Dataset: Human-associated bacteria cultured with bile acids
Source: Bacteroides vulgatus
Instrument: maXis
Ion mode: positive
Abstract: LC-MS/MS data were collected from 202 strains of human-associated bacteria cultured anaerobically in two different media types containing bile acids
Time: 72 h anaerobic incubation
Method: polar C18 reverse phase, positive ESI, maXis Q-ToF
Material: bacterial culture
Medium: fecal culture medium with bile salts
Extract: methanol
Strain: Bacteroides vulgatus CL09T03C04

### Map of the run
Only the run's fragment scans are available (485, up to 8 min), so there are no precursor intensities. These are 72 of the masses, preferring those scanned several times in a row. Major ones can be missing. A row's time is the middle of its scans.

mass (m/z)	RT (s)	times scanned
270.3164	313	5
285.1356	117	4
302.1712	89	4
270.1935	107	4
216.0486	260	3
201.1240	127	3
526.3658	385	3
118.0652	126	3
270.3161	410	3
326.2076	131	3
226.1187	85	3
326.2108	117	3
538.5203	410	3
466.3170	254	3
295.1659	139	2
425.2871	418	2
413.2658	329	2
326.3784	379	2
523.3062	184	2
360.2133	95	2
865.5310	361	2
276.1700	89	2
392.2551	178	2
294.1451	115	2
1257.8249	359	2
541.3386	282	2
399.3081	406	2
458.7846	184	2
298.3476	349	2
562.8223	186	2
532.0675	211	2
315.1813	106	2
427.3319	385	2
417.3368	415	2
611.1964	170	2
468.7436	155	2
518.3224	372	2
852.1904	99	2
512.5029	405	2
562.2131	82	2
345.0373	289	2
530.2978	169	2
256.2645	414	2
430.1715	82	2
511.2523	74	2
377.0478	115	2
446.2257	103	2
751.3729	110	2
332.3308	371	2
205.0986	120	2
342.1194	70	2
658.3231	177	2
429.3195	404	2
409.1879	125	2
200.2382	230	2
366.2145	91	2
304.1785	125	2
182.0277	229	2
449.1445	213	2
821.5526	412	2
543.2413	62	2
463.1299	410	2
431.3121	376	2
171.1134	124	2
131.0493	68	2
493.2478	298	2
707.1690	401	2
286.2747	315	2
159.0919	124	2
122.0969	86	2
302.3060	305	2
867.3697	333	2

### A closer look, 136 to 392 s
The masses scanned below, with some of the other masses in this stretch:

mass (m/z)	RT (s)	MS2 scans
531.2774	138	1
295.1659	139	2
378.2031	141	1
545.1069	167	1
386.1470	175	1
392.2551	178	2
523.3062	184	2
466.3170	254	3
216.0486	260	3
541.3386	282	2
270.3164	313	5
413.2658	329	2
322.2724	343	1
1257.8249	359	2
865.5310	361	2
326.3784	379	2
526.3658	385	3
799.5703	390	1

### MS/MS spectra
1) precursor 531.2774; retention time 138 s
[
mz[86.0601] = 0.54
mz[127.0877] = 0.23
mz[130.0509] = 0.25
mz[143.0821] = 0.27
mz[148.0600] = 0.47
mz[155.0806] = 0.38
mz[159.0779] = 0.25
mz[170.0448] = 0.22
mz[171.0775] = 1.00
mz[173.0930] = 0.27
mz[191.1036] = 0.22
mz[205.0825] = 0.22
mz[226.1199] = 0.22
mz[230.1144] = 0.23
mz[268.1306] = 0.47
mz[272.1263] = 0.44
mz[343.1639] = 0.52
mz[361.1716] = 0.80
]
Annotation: C22H39N6O9+; most likely C22H38N6O9 as [M+H]+. No structure assigned. Confidence 0.90. Likely class: Carboxylic acids and derivatives. A better scan would help confirm this.

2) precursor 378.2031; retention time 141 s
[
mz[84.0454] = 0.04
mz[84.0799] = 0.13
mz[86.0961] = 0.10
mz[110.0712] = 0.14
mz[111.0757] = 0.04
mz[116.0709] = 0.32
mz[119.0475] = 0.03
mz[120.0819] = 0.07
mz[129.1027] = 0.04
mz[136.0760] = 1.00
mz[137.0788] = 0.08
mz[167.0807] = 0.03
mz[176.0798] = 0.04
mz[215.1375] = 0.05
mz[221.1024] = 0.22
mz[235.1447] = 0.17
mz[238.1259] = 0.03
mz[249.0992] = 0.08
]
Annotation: [M+H]+ of C19H27N3O5; a weak lead is Tyr-Val-Pro, CC(C)C(NC(=O)C(N)Cc1ccc(O)cc1)C(=O)N1CCCC1C(=O)O or something close to it. Confidence 0.51.

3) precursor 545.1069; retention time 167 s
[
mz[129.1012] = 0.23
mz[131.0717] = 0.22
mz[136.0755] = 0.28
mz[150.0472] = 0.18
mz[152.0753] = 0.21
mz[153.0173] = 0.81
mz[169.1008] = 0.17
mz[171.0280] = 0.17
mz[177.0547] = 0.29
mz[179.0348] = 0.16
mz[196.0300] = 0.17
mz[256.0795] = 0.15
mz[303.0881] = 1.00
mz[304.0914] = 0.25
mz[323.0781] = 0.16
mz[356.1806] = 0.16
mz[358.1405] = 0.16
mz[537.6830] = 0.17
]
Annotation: By mass alone: 169.1008 C13H13+. No confident formula. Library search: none.

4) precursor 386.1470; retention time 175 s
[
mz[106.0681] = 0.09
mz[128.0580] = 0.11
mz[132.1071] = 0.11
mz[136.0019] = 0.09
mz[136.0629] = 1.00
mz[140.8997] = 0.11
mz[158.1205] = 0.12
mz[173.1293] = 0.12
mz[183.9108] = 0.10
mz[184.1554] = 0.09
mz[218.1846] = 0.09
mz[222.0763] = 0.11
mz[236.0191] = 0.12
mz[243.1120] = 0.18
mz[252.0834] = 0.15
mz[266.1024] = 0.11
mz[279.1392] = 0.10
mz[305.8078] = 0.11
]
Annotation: No confident formula. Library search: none.

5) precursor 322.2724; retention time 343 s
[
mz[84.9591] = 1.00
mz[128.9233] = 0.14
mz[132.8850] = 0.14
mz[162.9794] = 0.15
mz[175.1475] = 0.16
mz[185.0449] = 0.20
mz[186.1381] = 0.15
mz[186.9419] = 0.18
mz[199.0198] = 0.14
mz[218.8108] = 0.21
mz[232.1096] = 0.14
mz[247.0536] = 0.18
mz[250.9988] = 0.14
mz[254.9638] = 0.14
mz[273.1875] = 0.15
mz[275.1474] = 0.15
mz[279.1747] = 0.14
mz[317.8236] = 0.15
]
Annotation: The ion is C18H37NNaO2+. Another ion of the same compound would help confirm this. Much of the strong signal is not assigned to this ion.

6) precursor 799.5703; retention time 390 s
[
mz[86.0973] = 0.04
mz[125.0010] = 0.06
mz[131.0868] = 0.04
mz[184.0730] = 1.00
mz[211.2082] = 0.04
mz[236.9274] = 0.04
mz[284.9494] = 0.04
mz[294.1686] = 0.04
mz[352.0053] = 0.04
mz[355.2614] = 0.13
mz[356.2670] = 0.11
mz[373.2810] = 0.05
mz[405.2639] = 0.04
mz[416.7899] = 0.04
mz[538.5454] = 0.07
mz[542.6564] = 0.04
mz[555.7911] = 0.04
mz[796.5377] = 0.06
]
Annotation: A weak lead: PC 36:4;O, C44H80NO9P, [M+H]+. The selected precursor is its M+1 isotope peak. Confidence 0.52.

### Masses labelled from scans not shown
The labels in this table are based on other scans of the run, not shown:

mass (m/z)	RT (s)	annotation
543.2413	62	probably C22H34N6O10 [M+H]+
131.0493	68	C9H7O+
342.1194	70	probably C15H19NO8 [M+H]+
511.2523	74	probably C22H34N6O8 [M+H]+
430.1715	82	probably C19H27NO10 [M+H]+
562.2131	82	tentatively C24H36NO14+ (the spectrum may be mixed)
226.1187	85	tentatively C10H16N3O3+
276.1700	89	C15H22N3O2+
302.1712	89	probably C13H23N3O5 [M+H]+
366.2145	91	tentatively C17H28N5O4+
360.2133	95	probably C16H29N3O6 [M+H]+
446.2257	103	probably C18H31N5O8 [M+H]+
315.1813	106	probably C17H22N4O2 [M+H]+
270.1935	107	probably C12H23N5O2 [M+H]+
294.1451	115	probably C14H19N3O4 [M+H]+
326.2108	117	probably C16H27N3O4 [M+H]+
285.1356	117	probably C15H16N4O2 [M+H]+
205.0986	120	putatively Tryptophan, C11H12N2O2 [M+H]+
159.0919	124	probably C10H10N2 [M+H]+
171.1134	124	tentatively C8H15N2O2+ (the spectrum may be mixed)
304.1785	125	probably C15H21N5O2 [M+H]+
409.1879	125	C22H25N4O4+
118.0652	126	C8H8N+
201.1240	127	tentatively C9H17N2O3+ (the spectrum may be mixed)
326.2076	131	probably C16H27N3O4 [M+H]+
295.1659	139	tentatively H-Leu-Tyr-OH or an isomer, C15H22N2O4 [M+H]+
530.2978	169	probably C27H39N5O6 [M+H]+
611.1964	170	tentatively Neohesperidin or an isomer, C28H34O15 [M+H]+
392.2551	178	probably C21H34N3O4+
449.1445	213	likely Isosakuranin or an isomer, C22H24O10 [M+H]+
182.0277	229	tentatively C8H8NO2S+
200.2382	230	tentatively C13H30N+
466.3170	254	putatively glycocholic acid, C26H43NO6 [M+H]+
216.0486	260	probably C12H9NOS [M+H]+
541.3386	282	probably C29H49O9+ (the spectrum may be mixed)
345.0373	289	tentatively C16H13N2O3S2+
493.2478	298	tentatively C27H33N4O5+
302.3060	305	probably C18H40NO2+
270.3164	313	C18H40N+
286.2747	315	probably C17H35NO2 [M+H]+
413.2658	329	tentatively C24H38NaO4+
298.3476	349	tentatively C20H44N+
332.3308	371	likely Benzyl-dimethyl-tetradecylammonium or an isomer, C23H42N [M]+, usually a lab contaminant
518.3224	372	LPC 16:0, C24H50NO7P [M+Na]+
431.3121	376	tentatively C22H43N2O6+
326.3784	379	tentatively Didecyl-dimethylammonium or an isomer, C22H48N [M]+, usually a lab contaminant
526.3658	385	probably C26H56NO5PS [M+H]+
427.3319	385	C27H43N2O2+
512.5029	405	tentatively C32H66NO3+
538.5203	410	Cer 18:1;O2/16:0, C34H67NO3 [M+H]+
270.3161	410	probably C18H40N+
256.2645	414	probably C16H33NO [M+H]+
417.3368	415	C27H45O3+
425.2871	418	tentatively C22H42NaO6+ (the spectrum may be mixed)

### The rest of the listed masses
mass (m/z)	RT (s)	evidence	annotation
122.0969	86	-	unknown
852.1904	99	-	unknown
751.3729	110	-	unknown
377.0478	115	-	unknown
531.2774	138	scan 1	probably C22H38N6O9 [M+H]+
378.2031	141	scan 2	tentatively Tyr-Val-Pro or an isomer, C19H27N3O5 [M+H]+
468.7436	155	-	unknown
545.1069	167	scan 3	unknown
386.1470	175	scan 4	unknown
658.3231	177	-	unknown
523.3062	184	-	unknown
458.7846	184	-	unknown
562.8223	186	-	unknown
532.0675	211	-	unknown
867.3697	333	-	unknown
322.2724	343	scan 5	probably C18H37NNaO2+ (the spectrum may be mixed)
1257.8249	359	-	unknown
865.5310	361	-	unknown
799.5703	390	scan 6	perhaps an isotope peak of C44H81NO9P+
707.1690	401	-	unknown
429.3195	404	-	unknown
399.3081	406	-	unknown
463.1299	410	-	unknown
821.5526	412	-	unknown